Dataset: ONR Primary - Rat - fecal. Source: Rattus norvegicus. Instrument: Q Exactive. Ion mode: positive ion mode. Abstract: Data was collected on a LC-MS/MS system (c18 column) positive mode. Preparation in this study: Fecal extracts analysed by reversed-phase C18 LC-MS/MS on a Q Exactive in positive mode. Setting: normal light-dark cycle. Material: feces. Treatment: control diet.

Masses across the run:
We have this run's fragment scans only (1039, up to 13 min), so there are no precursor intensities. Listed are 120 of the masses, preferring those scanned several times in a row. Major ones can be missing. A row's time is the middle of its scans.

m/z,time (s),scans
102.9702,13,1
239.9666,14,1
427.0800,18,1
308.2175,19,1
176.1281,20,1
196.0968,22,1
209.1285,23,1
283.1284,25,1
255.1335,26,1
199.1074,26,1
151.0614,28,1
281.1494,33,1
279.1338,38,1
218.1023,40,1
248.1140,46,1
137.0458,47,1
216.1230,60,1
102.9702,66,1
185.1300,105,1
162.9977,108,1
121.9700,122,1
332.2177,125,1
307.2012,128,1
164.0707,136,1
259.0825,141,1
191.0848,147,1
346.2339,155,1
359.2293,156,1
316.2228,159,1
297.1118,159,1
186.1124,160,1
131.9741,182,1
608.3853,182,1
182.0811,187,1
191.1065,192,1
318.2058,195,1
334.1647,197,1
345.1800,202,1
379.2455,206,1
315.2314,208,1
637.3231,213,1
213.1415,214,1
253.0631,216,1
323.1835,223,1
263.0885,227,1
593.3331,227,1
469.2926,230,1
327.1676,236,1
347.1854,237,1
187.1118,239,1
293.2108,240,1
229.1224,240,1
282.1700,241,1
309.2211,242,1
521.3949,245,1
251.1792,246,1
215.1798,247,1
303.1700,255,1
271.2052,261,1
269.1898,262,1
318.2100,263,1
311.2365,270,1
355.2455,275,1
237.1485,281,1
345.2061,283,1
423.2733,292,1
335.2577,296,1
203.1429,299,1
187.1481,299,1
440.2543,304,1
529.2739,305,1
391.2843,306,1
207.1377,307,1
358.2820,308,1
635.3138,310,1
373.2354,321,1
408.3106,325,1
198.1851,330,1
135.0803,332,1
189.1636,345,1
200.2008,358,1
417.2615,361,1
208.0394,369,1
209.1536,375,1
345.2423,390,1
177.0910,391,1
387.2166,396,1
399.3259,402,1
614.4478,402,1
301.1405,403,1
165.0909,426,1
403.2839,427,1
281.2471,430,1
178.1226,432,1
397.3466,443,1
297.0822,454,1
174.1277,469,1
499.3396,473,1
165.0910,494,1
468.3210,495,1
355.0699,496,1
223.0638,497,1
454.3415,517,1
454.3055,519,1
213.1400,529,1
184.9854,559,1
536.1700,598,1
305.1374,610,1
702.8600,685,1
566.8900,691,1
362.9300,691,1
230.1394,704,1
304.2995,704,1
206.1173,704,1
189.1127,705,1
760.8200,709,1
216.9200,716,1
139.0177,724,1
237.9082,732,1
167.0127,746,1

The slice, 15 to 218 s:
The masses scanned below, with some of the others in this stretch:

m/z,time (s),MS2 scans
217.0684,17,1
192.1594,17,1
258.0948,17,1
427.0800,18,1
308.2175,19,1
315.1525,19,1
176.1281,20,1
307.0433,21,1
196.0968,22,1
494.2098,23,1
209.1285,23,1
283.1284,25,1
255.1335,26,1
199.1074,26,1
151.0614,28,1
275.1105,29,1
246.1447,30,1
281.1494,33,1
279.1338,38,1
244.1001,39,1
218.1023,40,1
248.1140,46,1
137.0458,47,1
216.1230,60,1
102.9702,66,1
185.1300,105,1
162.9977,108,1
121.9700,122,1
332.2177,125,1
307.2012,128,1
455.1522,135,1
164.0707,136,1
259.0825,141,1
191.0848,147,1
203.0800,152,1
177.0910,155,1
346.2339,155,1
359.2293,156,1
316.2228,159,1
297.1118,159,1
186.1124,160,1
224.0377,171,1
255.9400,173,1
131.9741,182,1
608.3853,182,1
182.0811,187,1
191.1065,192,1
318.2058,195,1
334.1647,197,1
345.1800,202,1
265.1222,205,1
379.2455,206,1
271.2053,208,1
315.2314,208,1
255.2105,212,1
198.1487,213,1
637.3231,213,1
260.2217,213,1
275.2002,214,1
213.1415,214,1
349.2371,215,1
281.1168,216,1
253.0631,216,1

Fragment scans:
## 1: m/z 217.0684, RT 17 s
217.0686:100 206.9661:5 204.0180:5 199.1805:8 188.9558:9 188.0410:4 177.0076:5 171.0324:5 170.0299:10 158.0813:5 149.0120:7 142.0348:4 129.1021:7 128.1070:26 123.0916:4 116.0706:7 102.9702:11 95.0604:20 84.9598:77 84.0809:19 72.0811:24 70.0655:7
Fragments with one fitting formula: 95.0604 C5H7N2+, 70.0655 C4H8N+. Formula: undetermined. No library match.

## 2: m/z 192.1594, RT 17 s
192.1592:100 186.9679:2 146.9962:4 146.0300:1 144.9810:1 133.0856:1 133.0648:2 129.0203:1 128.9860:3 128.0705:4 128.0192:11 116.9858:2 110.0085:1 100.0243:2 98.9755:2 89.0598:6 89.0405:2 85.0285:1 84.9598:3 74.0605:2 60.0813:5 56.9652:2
Best ion formula, uncertain: C9H22NO3+.

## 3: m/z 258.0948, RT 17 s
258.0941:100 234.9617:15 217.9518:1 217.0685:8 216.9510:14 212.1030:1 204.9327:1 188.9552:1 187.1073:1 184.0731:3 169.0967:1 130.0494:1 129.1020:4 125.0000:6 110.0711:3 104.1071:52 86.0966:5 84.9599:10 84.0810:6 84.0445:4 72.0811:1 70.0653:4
Fragments with one fitting formula: 110.0711 C5H8N3+, 104.1071 C5H14NO+, 86.0966 C5H12N+, 84.0810 C5H10N+, 84.0445 C4H6NO+, 70.0653 C4H8N+. Tentative formulas, best first: C15H16NOS+, score 0.27. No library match.

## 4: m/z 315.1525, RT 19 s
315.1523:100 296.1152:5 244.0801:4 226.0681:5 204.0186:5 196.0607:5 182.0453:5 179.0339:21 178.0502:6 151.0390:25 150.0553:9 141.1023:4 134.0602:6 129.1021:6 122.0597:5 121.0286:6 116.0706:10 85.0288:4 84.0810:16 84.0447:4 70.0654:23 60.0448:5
Fragments with one fitting formula: 141.1023 C7H13N2O+, 129.1021 C6H13N2O+, 116.0706 C5H10NO2+, 85.0288 C4H5O2+, 84.0810 C5H10N+, 84.0447 C4H6NO+, 70.0654 C4H8N+, 60.0448 C2H6NO+. Formula: undetermined. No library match.

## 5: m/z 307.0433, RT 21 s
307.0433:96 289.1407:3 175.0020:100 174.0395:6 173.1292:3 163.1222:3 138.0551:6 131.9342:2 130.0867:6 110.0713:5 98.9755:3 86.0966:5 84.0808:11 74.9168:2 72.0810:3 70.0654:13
Precursor loses C5H8O4 to 175.0020. Fragments with one fitting formula: 130.0867 C6H12NO2+, 110.0713 C5H8N3+, 84.0808 C5H10N+, 70.0654 C4H8N+. Tentative formulas, best first: C8H12N4O7P+, score 0.26. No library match.

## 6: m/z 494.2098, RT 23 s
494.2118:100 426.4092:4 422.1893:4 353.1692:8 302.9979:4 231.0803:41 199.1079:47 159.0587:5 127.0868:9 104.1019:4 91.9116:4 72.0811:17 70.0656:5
Fragments with one fitting formula: 127.0868 C6H11N2O+, 72.0811 C4H10N+, 70.0656 C4H8N+. Formula: undetermined. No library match.

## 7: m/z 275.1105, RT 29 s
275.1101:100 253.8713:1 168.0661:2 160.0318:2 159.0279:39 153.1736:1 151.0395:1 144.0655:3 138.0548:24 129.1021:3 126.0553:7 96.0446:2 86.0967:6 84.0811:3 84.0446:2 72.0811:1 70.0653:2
Fragments with one fitting formula: 168.0661 C8H10NO3+, 144.0655 C6H10NO3+, 138.0548 C7H8NO2+, 129.1021 C6H13N2O+, 126.0553 C6H8NO2+, 86.0967 C5H12N+, 84.0811 C5H10N+, 84.0446 C4H6NO+, 70.0653 C4H8N+. Formula: undetermined. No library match.

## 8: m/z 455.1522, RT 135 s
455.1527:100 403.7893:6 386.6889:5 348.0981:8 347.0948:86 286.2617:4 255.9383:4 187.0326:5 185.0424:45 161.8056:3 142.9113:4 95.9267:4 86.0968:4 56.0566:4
Best ion formula, uncertain: C19H28NaO11+. A better scan would help confirm this. Confidence 0.74.
Annotated peaks: m/z 455.1527 C19H28NaO11+ (precursor) | m/z 347.0948 C12H20NaO10+ (loss of C7H8O) | m/z 185.0424 C6H10NaO5+
Candidates for C19H28O11 [M+Na]+, with the chance of each: OCC1OC(OC2C(CO)OC(OCc3ccccc3)C(O)C2O)C(O)C(O)C1O (7%) | Cc1ccc(OC2OC(COC3OC(CO)C(O)C(O)C3O)C(O)C(O)C2O)cc1 (in silico) (3%) | other (90%)

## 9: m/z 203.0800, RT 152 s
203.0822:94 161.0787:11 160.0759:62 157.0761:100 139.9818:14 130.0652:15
C11H11N2O2+; most likely C11H10N2O2 as [M+H]+. No structure assigned. Confidence 0.88.
Annotated peaks: m/z 203.0822 C11H11N2O2+ (precursor) | m/z 160.0759 C10H10NO+ (loss of HNCO) | m/z 157.0761 C10H9N2+ (loss of CH2O2) | m/z 130.0652 C9H8N+ (loss of C2H3NO2)

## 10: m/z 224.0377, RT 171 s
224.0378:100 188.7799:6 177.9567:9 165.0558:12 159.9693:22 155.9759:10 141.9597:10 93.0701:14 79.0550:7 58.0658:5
Precursor loses C5H8 to 155.9759. Fragments with one fitting formula: 93.0701 C7H9+. Formula: undetermined. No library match.

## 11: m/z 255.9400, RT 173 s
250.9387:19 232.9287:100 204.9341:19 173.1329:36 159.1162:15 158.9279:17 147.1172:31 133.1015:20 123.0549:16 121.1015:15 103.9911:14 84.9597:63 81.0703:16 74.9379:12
Formula: undetermined. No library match.

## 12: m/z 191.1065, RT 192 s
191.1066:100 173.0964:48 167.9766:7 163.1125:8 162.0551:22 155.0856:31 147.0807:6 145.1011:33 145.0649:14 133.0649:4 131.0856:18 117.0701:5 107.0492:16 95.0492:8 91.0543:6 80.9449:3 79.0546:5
Ion formula C12H15O2+; adduct and structure open. A better scan would help confirm this. Confidence 0.98.
Annotated peaks: m/z 191.1066 C12H15O2+ (precursor) | m/z 173.0964 C12H13O+ (loss of H2O) | m/z 163.1125 C11H15O+ (loss of CO) | m/z 155.0856 C12H11+ (loss of 2 H2O) | m/z 147.0807 C10H11O+ (loss of C2H4O) | m/z 145.1011 C11H13+ (loss of CH2O2) | m/z 145.0649 C10H9O+ (loss of C2H6O) | m/z 133.0649 C9H9O+ (loss of C3H6O) | m/z 131.0856 C10H11+ (loss of C2H4O2) | m/z 117.0701 C9H9+ (loss of C3H6O2) | m/z 107.0492 C7H7O+ (loss of C5H8O) | m/z 95.0492 C6H7O+ (loss of C6H8O) | m/z 91.0543 C7H7+ (loss of C5H8O2) | m/z 79.0546 C6H7+ (loss of C6H8O2)

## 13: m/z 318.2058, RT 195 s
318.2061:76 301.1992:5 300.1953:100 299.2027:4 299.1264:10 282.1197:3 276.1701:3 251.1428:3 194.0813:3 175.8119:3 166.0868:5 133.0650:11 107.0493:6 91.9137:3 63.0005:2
Ion formula C19H28NO3+; adduct and structure open. Confidence 1.00.
Annotated peaks: m/z 318.2061 C19H28NO3+ (precursor) | m/z 300.1953 C19H26NO2+ (loss of H2O) | m/z 166.0868 C9H12NO2+ (loss of C10H16O) | m/z 133.0650 C9H9O+ (loss of C10H19NO2) | m/z 107.0493 C7H7O+

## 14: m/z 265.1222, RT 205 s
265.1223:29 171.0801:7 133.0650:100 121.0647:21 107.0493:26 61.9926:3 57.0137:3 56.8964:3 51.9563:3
Ion formula C18H17O2+; adduct and structure open. Confidence 1.00.
Annotated peaks: m/z 265.1223 C18H17O2+ (precursor) | m/z 171.0801 C12H11O+ (loss of C6H6O) | m/z 133.0650 C9H9O+ (loss of C9H8O) | m/z 121.0647 C8H9O+ (loss of C10H8O) | m/z 107.0493 C7H7O+ (loss of C11H10O)

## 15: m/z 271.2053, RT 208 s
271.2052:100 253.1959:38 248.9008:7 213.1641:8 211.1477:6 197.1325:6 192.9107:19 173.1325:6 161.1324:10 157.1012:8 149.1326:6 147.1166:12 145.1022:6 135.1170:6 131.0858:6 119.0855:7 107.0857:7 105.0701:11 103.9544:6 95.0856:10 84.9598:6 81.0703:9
Ion formula C19H27O+; adduct and structure open. Confidence 1.00. Likely class: Steroids and steroid derivatives.
Annotated peaks: m/z 271.2052 C19H27O+ (precursor) | m/z 253.1959 C19H25+ (loss of H2O) | m/z 213.1641 C16H21+ (loss of C3H6O) | m/z 211.1477 C16H19+ (loss of C3H8O) | m/z 197.1325 C15H17+ (loss of C4H10O) | m/z 173.1325 C13H17+ (loss of C6H10O) | m/z 161.1324 C12H17+ (loss of C7H10O) | m/z 157.1012 C12H13+ (loss of C7H14O) | m/z 149.1326 C11H17+ (loss of C8H10O) | m/z 147.1166 C11H15+ (loss of C8H12O) | m/z 145.1022 C11H13+ (loss of C8H14O) | m/z 135.1170 C10H15+ (loss of C9H12O) | m/z 131.0858 C10H11+ (loss of C9H16O) | m/z 119.0855 C9H11+ (loss of C10H16O) | m/z 107.0857 C8H11+ (loss of C11H16O) | m/z 105.0701 C8H9+ (loss of C11H18O) | m/z 95.0856 C7H11+ (loss of C12H16O) | m/z 81.0703 C6H9+ (loss of C13H18O)

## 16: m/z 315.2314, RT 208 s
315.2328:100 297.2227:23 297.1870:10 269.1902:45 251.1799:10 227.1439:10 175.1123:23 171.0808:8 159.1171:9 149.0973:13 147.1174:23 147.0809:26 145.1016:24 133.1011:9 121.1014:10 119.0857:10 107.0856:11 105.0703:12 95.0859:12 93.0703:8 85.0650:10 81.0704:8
Ion formula C21H31O2+; adduct and structure open. Confidence 1.00.
Annotated peaks: m/z 315.2328 C21H31O2+ (precursor) | m/z 297.2227 C21H29O+ (loss of H2O) | m/z 269.1902 C19H25O+ (loss of C2H6O) | m/z 251.1799 C19H23+ | m/z 227.1439 C16H19O+ (loss of C5H12O) | m/z 175.1123 C12H15O+ (loss of C9H16O) | m/z 171.0808 C12H11O+ (loss of C9H20O) | m/z 159.1171 C12H15+ (loss of C9H16O2) | m/z 147.1174 C11H15+ (loss of C10H16O2) | m/z 147.0809 C10H11O+ (loss of C11H20O) | m/z 145.1016 C11H13+ (loss of C10H18O2) | m/z 133.1011 C10H13+ (loss of C11H18O2) | m/z 121.1014 C9H13+ (loss of C12H18O2) | m/z 119.0857 C9H11+ (loss of C12H20O2) | m/z 107.0856 C8H11+ | m/z 105.0703 C8H9+ | m/z 95.0859 C7H11+ | m/z 93.0703 C7H9+ | m/z 85.0650 C5H9O+ | m/z 81.0704 C6H9+

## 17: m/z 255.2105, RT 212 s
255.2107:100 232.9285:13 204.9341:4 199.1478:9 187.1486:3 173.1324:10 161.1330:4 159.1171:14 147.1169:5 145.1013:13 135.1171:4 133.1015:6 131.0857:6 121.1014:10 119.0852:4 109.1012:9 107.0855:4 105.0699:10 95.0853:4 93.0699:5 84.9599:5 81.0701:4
Ion formula C19H27+; adduct and structure open. Confidence 1.00.
Annotated peaks: m/z 255.2107 C19H27+ (precursor) | m/z 199.1478 C15H19+ (loss of C4H8) | m/z 187.1486 C14H19+ (loss of C5H8) | m/z 173.1324 C13H17+ (loss of C6H10) | m/z 161.1330 C12H17+ (loss of C7H10) | m/z 159.1171 C12H15+ (loss of C7H12) | m/z 147.1169 C11H15+ (loss of C8H12) | m/z 145.1013 C11H13+ (loss of C8H14) | m/z 135.1171 C10H15+ (loss of C9H12) | m/z 133.1015 C10H13+ (loss of C9H14) | m/z 131.0857 C10H11+ (loss of C9H16) | m/z 121.1014 C9H13+ (loss of C10H14) | m/z 119.0852 C9H11+ (loss of C10H16) | m/z 109.1012 C8H13+ (loss of C11H14) | m/z 107.0855 C8H11+ (loss of C11H16) | m/z 105.0699 C8H9+ (loss of C11H18) | m/z 95.0853 C7H11+ (loss of C12H16) | m/z 93.0699 C7H9+ (loss of C12H18) | m/z 81.0701 C6H9+ (loss of C13H18)
Candidates for C19H30O2 [M+H-2H2O]+, with the chance of each: CC12C=CCC1C1C(O)CC3CC(O)CCC3(C)C1CC2 (8%) | CC12C=CC3C(CCC4CC(O)CCC43C)C1CCC2O (5%) | Cetadiol, CC12CCC3C(CC=C4CC(O)CCC43C)C1CC(O)C2 (3%) | other (84%)

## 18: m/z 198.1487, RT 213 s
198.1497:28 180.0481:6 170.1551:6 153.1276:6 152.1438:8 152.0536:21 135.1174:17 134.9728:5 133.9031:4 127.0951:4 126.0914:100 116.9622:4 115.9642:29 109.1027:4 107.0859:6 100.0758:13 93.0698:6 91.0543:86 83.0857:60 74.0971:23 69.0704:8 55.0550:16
Ion formula C11H20NO2+; adduct and structure open. Confidence 0.99.
Annotated peaks: m/z 198.1497 C11H20NO2+ (precursor) | m/z 170.1551 C10H20NO+ (loss of CO) | m/z 153.1276 C10H17O+ (loss of CH3NO) | m/z 152.1438 C10H18N+ (loss of CH2O2) | m/z 135.1174 C10H15+ (loss of CH5NO2) | m/z 126.0914 C7H12NO+ (loss of C4H8O) | m/z 107.0859 C8H11+ (loss of C3H9NO2) | m/z 100.0758 C5H10NO+ (loss of C6H10O) | m/z 93.0698 C7H9+ (loss of C4H11NO2) | m/z 91.0543 C7H7+ | m/z 83.0857 C6H11+ (loss of C5H9NO2) | m/z 74.0971 C4H12N+ (loss of C7H8O2) | m/z 69.0704 C5H9+ (loss of C6H11NO2) | m/z 55.0550 C4H7+ (loss of C7H13NO2)

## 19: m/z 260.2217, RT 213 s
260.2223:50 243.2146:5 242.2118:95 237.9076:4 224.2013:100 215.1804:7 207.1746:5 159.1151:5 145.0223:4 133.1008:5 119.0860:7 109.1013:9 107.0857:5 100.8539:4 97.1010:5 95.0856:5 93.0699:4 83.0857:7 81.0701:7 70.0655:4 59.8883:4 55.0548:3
C14H30NO3+; most likely C14H29NO3 as [M+H]+. No structure assigned. Confidence 0.98. Likely class: Fatty Acyls.
Annotated peaks: m/z 260.2223 C14H30NO3+ (precursor) | m/z 242.2118 C14H28NO2+ (loss of H2O) | m/z 224.2013 C14H26NO+ (loss of 2 H2O) | m/z 207.1746 C14H23O+ (loss of 2 H2O + NH3) | m/z 133.1008 C10H13+ | m/z 119.0860 C9H11+ | m/z 109.1013 C8H13+ | m/z 107.0857 C8H11+ | m/z 97.1010 C7H13+ (loss of C7H17NO3) | m/z 95.0856 C7H11+ | m/z 83.0857 C6H11+ (loss of C8H19NO3) | m/z 81.0701 C6H9+ | m/z 70.0655 C4H8N+ (loss of C10H22O3)

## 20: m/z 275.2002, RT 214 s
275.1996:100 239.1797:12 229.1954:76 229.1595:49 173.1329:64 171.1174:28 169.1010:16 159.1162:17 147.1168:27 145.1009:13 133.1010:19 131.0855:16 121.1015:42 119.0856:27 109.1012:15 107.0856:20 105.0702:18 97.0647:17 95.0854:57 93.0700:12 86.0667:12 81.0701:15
Ion formula C18H27O2+; adduct and structure open. Confidence 1.00.
Annotated peaks: m/z 275.1996 C18H27O2+ (precursor) | m/z 239.1797 C18H23+ (loss of 2 H2O) | m/z 229.1954 C17H25+ (loss of CH2O2) | m/z 229.1595 C16H21O+ (loss of C2H6O) | m/z 173.1329 C13H17+ (loss of C5H10O2) | m/z 171.1174 C13H15+ (loss of C5H12O2) | m/z 159.1162 C12H15+ (loss of C6H12O2) | m/z 147.1168 C11H15+ (loss of C7H12O2) | m/z 145.1009 C11H13+ (loss of C7H14O2) | m/z 133.1010 C10H13+ (loss of C8H14O2) | m/z 131.0855 C10H11+ (loss of C8H16O2) | m/z 121.1015 C9H13+ (loss of C9H14O2) | m/z 119.0856 C9H11+ (loss of C9H16O2) | m/z 109.1012 C8H13+ (loss of C10H14O2) | m/z 107.0856 C8H11+ (loss of C10H16O2) | m/z 105.0702 C8H9+ (loss of C10H18O2) | m/z 97.0647 C6H9O+ (loss of C12H18O) | m/z 95.0854 C7H11+ (loss of C11H16O2) | m/z 93.0700 C7H9+ (loss of C11H18O2) | m/z 81.0701 C6H9+ (loss of C12H18O2)

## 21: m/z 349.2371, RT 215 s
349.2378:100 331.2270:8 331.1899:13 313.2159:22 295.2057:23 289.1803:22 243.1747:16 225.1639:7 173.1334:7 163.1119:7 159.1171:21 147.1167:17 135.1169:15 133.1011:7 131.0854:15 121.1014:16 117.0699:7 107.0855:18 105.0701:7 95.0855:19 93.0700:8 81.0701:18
Ion formula C21H33O4+; adduct and structure open. Confidence 1.00.
Annotated peaks: m/z 349.2378 C21H33O4+ (precursor) | m/z 331.2270 C21H31O3+ (loss of H2O) | m/z 313.2159 C21H29O2+ (loss of 2 H2O) | m/z 295.2057 C21H27O+ (loss of 3 H2O) | m/z 289.1803 C18H25O3+ (loss of C3H8O) | m/z 243.1747 C17H23O+ (loss of C4H10O3) | m/z 173.1334 C13H17+ (loss of C8H16O4) | m/z 163.1119 C11H15O+ (loss of C10H18O3) | m/z 159.1171 C12H15+ (loss of C9H18O4) | m/z 147.1167 C11H15+ | m/z 135.1169 C10H15+ | m/z 133.1011 C10H13+ | m/z 131.0854 C10H11+ | m/z 121.1014 C9H13+ | m/z 117.0699 C9H9+ | m/z 107.0855 C8H11+ | m/z 105.0701 C8H9+ | m/z 95.0855 C7H11+ | m/z 93.0700 C7H9+ | m/z 81.0701 C6H9+

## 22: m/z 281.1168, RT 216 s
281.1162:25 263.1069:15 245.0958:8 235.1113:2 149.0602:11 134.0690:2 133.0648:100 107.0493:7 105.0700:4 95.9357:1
Ion formula C18H17O3+; adduct and structure open. Confidence 0.98. Likely class: Furanoid lignans.
Annotated peaks: m/z 281.1162 C18H17O3+ (precursor) | m/z 263.1069 C18H15O2+ (loss of H2O) | m/z 245.0958 C18H13O+ (loss of 2 H2O) | m/z 149.0602 C9H9O2+ (loss of C9H8O) | m/z 133.0648 C9H9O+ (loss of C9H8O2) | m/z 107.0493 C7H7O+ (loss of C11H10O2) | m/z 105.0700 C8H9+ (loss of C10H8O3)

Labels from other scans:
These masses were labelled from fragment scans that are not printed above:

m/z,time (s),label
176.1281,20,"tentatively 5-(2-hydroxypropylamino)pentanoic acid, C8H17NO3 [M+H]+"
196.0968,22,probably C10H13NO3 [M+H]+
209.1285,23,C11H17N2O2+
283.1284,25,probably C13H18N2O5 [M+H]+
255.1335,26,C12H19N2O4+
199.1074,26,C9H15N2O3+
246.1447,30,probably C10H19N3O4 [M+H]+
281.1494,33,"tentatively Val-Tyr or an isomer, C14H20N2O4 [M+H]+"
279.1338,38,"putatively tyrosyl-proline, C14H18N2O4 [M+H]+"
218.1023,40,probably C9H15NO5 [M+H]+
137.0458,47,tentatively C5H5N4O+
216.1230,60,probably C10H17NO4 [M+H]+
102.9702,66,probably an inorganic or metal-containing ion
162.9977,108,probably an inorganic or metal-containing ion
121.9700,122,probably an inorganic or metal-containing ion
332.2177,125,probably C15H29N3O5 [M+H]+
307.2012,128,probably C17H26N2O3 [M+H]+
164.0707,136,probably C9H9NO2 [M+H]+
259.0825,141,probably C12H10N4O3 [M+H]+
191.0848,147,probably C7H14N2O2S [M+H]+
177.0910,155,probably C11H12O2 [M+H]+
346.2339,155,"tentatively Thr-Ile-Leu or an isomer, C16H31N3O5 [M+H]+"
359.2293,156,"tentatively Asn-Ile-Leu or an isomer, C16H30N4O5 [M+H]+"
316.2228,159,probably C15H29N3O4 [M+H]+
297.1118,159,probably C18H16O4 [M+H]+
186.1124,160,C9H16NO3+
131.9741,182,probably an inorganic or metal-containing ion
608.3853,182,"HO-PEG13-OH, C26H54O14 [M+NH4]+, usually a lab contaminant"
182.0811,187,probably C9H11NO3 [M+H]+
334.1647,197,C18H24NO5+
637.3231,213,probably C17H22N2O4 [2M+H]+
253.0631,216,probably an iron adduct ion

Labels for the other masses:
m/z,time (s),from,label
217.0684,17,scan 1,no label
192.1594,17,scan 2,tentatively C9H22NO3+
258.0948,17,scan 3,no label
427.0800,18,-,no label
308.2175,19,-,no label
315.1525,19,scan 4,no label
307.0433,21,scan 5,no label
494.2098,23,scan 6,no label
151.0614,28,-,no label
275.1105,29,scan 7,no label
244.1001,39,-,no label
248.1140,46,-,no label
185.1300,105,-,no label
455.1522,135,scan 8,tentatively C19H28NaO11+
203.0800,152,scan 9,probably C11H10N2O2 [M+H]+
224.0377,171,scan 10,no label
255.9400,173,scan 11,no label
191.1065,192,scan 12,probably C12H15O2+
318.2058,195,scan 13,C19H28NO3+
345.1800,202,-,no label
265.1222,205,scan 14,C18H17O2+
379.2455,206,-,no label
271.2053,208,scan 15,C19H27O+
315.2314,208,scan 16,C21H31O2+
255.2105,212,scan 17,C19H27+
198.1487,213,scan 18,C11H20NO2+
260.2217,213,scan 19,probably C14H29NO3 [M+H]+
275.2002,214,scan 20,C18H27O2+
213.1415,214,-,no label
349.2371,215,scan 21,C21H33O4+
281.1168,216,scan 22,C18H17O3+